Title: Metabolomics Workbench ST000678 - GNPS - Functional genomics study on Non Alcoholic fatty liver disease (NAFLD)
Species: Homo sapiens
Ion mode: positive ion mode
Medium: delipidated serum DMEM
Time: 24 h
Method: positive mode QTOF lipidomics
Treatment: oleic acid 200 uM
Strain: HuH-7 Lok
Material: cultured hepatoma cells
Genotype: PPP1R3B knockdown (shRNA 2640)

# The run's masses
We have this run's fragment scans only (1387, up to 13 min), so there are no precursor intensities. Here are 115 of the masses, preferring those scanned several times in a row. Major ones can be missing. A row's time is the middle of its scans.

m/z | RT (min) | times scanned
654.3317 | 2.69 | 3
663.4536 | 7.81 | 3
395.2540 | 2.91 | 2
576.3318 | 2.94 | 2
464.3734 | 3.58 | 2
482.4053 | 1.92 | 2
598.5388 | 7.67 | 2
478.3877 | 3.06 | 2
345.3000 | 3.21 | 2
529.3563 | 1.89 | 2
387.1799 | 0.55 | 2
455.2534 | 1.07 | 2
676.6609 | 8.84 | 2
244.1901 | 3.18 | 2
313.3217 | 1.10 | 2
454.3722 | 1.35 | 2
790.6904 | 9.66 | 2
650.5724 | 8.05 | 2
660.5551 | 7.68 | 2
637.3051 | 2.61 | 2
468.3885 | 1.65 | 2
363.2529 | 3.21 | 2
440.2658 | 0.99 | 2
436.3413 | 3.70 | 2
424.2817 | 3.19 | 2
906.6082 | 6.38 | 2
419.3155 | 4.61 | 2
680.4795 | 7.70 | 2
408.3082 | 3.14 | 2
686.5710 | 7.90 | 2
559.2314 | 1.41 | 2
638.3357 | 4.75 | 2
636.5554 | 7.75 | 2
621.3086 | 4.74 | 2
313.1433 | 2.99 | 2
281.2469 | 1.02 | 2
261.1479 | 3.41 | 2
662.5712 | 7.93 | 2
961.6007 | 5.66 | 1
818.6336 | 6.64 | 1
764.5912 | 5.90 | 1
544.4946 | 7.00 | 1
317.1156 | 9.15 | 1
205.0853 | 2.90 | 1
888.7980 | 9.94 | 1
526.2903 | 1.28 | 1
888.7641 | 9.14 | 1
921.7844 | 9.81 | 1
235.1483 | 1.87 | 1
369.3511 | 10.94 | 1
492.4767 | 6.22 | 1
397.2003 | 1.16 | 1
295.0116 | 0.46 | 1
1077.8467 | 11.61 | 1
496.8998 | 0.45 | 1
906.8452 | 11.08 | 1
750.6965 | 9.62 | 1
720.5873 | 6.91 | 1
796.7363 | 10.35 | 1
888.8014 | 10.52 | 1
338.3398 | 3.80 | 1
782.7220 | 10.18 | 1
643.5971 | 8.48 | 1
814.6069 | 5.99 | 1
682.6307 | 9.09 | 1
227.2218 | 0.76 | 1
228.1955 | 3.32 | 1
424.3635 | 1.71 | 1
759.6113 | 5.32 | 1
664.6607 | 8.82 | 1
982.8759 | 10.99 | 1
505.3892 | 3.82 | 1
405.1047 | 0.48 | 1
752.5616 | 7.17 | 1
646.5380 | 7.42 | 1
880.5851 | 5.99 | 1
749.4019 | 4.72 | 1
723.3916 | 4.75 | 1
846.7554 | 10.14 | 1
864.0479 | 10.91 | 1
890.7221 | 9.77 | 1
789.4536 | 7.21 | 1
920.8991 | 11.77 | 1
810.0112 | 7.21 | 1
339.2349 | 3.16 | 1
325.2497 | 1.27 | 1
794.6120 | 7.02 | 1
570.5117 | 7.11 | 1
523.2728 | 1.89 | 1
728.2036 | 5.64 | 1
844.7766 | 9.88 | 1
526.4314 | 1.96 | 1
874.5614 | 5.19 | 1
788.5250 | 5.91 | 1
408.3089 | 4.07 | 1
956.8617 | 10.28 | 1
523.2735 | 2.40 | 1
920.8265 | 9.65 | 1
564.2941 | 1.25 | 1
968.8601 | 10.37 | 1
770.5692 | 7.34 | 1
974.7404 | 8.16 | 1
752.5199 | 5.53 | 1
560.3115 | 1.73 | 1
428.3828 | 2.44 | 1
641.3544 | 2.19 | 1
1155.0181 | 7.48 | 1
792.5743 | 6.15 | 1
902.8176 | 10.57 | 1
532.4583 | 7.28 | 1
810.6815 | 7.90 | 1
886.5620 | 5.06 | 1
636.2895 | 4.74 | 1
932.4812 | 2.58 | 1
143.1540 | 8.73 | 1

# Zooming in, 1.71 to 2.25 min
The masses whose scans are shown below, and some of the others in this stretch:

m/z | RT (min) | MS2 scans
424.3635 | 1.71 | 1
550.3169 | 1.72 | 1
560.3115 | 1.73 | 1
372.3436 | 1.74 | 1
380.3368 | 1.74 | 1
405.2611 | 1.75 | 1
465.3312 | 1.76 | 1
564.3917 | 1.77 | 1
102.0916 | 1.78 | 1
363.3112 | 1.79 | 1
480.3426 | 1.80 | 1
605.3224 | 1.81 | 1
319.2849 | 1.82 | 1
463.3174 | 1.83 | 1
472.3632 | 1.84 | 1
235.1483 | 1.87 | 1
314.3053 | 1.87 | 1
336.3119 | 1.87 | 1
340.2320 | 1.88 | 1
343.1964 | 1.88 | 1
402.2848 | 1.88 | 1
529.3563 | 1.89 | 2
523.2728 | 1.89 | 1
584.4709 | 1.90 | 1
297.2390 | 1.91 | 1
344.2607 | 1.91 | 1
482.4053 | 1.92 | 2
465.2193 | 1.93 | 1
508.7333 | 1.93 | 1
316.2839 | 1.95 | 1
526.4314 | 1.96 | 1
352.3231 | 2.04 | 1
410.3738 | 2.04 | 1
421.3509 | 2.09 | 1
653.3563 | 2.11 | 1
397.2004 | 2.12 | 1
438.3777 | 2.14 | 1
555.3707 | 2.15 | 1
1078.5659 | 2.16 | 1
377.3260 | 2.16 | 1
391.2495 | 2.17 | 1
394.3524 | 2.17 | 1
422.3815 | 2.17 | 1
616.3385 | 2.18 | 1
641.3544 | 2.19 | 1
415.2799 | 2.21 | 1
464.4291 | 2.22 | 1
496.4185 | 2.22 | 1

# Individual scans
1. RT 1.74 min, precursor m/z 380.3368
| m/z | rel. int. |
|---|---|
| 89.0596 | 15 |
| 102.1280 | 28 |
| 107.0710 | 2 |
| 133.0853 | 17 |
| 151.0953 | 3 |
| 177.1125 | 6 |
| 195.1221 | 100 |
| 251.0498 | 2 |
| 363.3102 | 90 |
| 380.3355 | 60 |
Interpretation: Composition C20H46NO5+; not identified further.
Fragment ions: 195.1221 C8H19O5+ (C12H27N lost); 363.3102 C20H43O5+ (NH3 lost); 380.3355 precursor

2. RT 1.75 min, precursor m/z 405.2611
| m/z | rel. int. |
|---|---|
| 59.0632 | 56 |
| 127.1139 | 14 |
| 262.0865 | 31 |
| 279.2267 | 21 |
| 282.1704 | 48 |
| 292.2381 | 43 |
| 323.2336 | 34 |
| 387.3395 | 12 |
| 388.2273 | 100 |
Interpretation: Tentative composition C24H37O5+. This scan alone may not settle the call.

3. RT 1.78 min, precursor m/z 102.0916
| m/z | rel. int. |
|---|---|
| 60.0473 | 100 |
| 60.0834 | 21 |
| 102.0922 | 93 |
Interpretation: Tentative composition C5H12NO+.

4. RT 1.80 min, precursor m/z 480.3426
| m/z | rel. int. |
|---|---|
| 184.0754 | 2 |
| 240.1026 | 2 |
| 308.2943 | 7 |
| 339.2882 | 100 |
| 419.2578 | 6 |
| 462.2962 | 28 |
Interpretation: Tentative composition C24H51NO6P+.
Fragment ions: 308.2943 C20H38NO+; 339.2882 C21H39O3+

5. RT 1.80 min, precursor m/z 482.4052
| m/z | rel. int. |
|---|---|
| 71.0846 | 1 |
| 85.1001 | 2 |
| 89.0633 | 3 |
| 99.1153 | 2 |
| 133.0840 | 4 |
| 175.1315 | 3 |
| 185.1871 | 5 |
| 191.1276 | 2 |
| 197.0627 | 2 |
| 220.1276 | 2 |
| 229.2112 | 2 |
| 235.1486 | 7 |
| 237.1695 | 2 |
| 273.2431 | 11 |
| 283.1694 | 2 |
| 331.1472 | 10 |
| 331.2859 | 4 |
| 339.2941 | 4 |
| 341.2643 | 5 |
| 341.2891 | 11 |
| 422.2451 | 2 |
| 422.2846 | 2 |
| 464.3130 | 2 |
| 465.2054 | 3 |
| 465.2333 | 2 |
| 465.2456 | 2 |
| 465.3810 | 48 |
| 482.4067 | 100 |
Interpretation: Tentative composition C25H56NO7+. This scan alone may not settle the call.

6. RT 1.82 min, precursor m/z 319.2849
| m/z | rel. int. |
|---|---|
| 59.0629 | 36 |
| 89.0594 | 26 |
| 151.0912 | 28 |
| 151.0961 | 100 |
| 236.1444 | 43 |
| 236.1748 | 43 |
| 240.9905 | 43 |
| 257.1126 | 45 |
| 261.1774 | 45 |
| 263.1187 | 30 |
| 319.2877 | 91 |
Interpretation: Composition C18H39O4+; not identified further. This scan alone may not settle the call.

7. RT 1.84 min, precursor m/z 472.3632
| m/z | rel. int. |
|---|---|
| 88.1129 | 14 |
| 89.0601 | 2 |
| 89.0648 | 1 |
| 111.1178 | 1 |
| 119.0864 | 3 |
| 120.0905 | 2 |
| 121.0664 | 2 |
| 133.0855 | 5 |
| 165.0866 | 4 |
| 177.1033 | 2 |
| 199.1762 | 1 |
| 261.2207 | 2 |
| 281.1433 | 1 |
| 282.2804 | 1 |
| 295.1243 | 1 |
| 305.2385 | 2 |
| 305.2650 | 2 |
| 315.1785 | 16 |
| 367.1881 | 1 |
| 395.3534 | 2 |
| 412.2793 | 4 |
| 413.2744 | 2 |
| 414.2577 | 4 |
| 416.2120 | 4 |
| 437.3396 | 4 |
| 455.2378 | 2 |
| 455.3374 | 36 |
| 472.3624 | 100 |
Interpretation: Composition C26H50NO6+; not identified further. This scan alone may not settle the call.
Fragment ions: 315.1785 C16H27O6+ (C10H23N lost); 395.3534 C25H47O3+ (CH3NO3 lost); 412.2793 C23H40O6+•; 455.3374 C26H47O6+ (NH3 lost); 472.3624 precursor

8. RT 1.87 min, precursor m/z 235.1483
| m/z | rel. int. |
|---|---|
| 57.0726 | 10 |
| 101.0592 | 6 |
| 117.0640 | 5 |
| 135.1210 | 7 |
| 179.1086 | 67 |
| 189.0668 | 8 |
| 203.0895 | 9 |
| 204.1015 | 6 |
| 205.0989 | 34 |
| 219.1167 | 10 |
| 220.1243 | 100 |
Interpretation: Tentative composition C18H19+. Possibly formed in the source.
Fragment ions: 219.1167 C17H15+ (CH4 lost); 220.1243 C17H16+•

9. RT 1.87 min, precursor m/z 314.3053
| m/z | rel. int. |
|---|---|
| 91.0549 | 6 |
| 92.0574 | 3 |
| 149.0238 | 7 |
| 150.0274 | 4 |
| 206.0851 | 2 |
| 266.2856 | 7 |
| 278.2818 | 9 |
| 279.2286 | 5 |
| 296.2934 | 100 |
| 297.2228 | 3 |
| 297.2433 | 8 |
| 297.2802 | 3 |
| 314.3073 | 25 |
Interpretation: Tentative composition C19H40NO2+. This spectrum alone may not be enough to confirm it.
Fragment ions: 91.0549 C7H7+; 266.2856 C18H36N+ (CH4O2 lost); 296.2934 C19H38NO+ (H2O lost); 314.3073 precursor
Structure candidates for C19H39NO2 [M+H]+, most likely first: Heptadecanoyl Ethanolamide, CCCCCCCCCCCCCCCCC(=O)NCCO: 12%; N-(3-hydroxypropyl)hexadecanamide, CCCCCCCCCCCCCCCC(=O)NCCCO: 7%; something else: 81%

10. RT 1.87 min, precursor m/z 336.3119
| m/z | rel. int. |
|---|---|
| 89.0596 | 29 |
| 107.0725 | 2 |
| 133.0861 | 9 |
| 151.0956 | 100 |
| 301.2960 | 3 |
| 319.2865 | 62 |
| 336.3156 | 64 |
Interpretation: Losses from the precursor: NH3 to 319.2865. Small ions: 133.0861 C6H13O3+, 89.0596 C4H9O2+. Commonly read as 89.0596 (polyethylene glycol unit), though other structures fit.

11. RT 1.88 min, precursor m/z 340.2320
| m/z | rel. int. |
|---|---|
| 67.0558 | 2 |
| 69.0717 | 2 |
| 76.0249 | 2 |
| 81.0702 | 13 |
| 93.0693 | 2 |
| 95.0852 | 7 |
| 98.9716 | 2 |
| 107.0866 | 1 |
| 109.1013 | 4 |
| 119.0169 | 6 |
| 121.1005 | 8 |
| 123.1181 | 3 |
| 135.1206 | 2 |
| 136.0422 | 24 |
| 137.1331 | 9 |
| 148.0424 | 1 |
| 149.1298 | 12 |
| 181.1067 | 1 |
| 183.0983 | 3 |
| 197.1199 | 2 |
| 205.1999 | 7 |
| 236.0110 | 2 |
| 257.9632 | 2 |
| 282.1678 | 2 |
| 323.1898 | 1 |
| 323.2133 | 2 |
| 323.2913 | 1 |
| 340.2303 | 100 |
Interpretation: [M+H]+ of C19H33NO2S, probably S-[(2E,6E)-farnesyl]-cysteine methyl ester, COC(=O)C(N)CSCC=C(C)CCC=C(C)CCC=C(C)C. Likely class: Prenol lipids.
Fragment ions: 81.0702 C6H9+; 93.0693 C7H9+; 95.0852 C7H11+; 109.1013 C8H13+; 119.0169 C4H7O2S+; 121.1005 C9H13+; 136.0422 C4H10NO2S+ (piece *SCC(N)C(=O)OC); 137.1331 C10H17+ (piece *CC=C(C)CCC=C(C)C); 148.0424 C5H10NO2S+ (piece *CSCC(N)C(=O)OC); 340.2303 precursor
Structure candidates for C19H33NO2S [M+H]+, most likely first: S-[(2E,6E)-farnesyl]-cysteine methyl ester, COC(=O)C(N)CSCC=C(C)CCC=C(C)CCC=C(C)C: 74%; something else: 26%

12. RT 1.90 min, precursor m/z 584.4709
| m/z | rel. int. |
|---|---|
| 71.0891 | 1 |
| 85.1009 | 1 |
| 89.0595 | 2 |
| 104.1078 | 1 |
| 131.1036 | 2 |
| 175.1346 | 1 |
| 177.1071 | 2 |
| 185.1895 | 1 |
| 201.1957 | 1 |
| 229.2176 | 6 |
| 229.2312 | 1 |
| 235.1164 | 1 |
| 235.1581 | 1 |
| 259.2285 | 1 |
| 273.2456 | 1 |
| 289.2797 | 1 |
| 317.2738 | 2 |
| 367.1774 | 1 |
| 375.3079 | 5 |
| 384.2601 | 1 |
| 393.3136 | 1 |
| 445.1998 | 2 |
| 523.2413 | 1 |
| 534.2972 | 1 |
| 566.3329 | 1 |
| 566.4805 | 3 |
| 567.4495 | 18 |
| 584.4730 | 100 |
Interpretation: Small ions: 104.1078 C5H14NO+, 89.0595 C4H9O2+, 85.1009 C6H13+.

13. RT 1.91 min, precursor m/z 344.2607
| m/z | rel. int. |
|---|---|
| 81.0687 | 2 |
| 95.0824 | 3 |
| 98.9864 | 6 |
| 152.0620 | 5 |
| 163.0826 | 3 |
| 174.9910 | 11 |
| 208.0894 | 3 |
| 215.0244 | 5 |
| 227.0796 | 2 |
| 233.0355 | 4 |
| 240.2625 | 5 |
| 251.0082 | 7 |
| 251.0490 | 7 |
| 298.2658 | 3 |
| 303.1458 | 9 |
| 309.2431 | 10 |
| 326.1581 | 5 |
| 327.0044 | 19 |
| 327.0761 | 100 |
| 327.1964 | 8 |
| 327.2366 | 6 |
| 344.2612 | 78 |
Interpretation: Tentative composition C19H38NO2S+. Much of the strong signal is not assigned to this ion.

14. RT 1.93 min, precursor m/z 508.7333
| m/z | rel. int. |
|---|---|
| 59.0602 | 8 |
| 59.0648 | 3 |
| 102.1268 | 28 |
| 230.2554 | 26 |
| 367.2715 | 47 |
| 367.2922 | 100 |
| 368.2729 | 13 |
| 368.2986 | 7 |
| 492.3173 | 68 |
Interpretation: Small ions: 102.1268 C6H16N+, 59.0602 C2H7N2+.

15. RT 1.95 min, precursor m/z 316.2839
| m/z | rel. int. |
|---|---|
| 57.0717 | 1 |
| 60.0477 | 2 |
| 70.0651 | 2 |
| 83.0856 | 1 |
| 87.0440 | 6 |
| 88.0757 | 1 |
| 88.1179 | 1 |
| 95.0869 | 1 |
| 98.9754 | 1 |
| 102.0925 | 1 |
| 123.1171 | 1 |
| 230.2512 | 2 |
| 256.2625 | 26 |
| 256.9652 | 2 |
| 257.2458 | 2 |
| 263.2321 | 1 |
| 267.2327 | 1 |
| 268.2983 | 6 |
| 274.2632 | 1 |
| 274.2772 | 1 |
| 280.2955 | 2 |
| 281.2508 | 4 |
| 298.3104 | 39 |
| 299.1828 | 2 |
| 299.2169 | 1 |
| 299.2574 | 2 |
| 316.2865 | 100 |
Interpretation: Composition C18H38NO3+; not identified further.

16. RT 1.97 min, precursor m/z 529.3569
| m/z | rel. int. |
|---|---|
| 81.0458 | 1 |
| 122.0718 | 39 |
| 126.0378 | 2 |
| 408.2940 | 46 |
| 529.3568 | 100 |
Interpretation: Likely formula C30H49N4O2S ([M]+, ion C30H49N4O2S+).
Fragment ions: 122.0718 C6H8N3+; 126.0378 C6H8NS+; 408.2940 C24H42NO2S+ (C6H7N3 lost); 529.3568 precursor
Structure candidates for C30H49N4O2S [M]+, most likely first: CCCCCCCCC=CCCCCCCCC(=O)OCCc1sc[n+](Cc2cnc(C)nc2N)c1C (in silico): 14%; something else: 86%

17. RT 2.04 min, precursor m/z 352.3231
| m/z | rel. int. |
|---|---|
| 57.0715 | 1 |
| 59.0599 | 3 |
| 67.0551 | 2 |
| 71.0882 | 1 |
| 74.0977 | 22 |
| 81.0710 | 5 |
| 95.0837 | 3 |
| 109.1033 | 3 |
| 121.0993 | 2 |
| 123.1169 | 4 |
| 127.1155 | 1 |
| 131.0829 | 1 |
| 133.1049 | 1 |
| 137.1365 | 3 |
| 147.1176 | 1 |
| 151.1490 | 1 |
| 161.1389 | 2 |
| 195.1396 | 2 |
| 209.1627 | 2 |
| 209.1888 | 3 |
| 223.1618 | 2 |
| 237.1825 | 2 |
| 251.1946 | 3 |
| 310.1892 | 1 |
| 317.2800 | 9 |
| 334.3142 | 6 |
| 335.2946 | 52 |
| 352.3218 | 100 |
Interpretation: Tentative composition C22H42NO2+. This scan alone may not settle the call.
Fragment ions: 123.1169 C9H15+; 209.1888 C14H25O+ (C8H17NO lost); 335.2946 C22H39O2+ (NH3 lost); 352.3218 precursor

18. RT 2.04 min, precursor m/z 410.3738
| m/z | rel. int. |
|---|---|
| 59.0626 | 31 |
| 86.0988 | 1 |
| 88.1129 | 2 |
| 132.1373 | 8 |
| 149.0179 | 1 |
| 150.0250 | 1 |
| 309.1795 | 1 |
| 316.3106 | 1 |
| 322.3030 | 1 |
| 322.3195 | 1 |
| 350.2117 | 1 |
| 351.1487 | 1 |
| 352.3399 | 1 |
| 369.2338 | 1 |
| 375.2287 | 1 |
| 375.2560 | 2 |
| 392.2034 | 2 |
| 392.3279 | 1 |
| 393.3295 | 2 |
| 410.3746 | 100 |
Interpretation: Small ions: 132.1373 C7H18NO+, 88.1129 C5H14N+.

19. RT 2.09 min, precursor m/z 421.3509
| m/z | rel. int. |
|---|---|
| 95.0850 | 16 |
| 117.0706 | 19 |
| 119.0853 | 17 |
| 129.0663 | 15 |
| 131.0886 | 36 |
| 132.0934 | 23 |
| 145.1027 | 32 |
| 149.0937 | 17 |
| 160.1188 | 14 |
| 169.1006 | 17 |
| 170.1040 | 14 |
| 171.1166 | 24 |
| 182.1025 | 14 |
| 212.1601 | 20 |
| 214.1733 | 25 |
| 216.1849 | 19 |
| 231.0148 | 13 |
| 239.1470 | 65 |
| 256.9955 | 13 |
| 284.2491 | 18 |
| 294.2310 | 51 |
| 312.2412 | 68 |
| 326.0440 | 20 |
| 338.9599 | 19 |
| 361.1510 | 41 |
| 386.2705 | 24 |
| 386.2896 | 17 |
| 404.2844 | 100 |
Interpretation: Tentative composition C23H49O6+. This ion alone may not settle the call.

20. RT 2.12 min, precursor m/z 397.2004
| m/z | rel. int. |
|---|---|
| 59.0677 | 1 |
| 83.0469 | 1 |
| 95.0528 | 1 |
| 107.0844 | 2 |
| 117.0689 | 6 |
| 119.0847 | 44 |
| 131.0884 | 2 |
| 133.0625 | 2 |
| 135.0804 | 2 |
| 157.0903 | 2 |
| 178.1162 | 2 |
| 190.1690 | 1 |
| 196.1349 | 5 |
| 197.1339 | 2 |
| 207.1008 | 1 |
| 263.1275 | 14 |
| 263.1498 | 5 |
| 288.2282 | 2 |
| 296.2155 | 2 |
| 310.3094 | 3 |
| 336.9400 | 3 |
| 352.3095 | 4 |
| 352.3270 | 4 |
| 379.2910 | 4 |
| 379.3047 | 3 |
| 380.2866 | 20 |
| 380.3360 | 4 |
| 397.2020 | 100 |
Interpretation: Small ions: 119.0847 C9H11+, 117.0689 C9H9+.

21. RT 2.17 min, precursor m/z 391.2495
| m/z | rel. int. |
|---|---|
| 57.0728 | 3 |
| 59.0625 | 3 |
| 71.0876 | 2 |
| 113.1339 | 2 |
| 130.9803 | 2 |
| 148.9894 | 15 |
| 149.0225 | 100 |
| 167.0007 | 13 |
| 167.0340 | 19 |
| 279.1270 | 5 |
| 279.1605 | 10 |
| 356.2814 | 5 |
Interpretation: Ranked ion formulas (unconfirmed): C20H39O5S+ 0.09.

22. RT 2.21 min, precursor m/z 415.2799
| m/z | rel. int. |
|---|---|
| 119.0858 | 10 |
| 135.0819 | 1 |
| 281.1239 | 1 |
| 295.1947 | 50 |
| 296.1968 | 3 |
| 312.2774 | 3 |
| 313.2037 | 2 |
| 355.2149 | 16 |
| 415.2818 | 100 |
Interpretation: Tentative composition C21H44KO5+. This ion alone may not settle the call.

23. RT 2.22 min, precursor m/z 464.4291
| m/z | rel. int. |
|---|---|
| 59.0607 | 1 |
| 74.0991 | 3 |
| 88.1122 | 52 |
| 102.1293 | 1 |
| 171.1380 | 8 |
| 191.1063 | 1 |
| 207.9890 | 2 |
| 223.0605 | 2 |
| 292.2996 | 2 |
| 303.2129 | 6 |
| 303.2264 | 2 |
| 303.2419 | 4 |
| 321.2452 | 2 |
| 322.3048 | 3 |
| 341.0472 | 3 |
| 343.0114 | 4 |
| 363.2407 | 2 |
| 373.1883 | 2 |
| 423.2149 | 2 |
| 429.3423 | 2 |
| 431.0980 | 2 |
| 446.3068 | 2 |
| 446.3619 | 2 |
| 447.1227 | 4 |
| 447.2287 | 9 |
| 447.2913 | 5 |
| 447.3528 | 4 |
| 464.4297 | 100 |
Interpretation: Small ions: 171.1380 C10H19O2+, 88.1122 C5H14N+.

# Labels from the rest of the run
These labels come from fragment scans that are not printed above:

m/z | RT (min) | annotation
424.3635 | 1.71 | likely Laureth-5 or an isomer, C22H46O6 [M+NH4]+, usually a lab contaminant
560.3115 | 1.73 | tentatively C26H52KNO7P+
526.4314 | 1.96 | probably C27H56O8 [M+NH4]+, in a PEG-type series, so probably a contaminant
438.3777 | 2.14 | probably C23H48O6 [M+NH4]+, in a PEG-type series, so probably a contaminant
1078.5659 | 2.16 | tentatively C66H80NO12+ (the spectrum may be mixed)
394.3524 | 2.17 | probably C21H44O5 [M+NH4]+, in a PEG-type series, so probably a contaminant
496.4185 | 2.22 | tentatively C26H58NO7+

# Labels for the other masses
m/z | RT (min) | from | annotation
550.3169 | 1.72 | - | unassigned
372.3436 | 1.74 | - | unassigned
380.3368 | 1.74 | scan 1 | C20H46NO5+, in a PEG-type series, so probably a contaminant
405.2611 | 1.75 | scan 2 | tentatively C24H37O5+
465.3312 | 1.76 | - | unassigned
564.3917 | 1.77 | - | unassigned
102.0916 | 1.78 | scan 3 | tentatively C5H12NO+
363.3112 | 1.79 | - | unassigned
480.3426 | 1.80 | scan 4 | tentatively C24H51NO6P+
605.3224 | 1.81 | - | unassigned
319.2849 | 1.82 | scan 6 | probably C18H39O4+
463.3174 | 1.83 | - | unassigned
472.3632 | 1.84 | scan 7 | probably C26H50NO6+
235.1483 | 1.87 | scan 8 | tentatively C18H19+
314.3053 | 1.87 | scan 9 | tentatively C19H40NO2+
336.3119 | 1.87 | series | probably an ethoxylated polymer, one of a series 44.026 Da apart in neutral mass
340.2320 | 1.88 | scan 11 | likely S-[(2E,6E)-farnesyl]-cysteine methyl ester, C19H33NO2S [M+H]+
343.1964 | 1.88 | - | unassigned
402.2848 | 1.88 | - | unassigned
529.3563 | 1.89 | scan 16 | probably C30H49N4O2S [M]+
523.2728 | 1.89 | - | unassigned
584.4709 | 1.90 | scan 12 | unassigned
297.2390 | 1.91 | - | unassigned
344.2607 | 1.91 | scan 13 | tentatively C19H38NO2S+ (the spectrum may be mixed)
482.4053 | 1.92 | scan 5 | tentatively C25H56NO7+, in a PEG-type series, so probably a contaminant
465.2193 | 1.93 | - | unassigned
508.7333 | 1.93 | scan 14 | unassigned
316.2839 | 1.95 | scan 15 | probably C18H38NO3+
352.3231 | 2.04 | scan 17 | tentatively C22H42NO2+
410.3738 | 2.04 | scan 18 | unassigned
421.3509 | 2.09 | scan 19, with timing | probably [M+H]+ of the molecule that gives 438.3777 (C23H48O6), in a PEG-type series, so probably a contaminant
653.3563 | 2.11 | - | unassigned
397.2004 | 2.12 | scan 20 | unassigned
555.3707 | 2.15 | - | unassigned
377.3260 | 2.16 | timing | probably [M+H]+ of the molecule that gives 394.3524 (C21H44O5), in a PEG-type series, so probably a contaminant
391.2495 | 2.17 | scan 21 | unassigned
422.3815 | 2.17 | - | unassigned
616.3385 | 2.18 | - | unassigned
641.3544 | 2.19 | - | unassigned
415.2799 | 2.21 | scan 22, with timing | probably [M+K]+ of the molecule that gives 394.3524 (C21H44O5), in a PEG-type series, so probably a contaminant
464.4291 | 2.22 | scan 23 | unassigned

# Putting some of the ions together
- At 2.14 min, 2 masses probably come from one molecule, C23H48O6, in a PEG-type series, so probably a contaminant: 438.3777 [M+NH4]+ and 421.3509 [M+H]+.
- At 2.17 min, 3 masses probably come from one molecule, C21H44O5, in a PEG-type series, so probably a contaminant: 394.3524 [M+NH4]+, 377.3260 [M+H]+ and 415.2799 [M+K]+.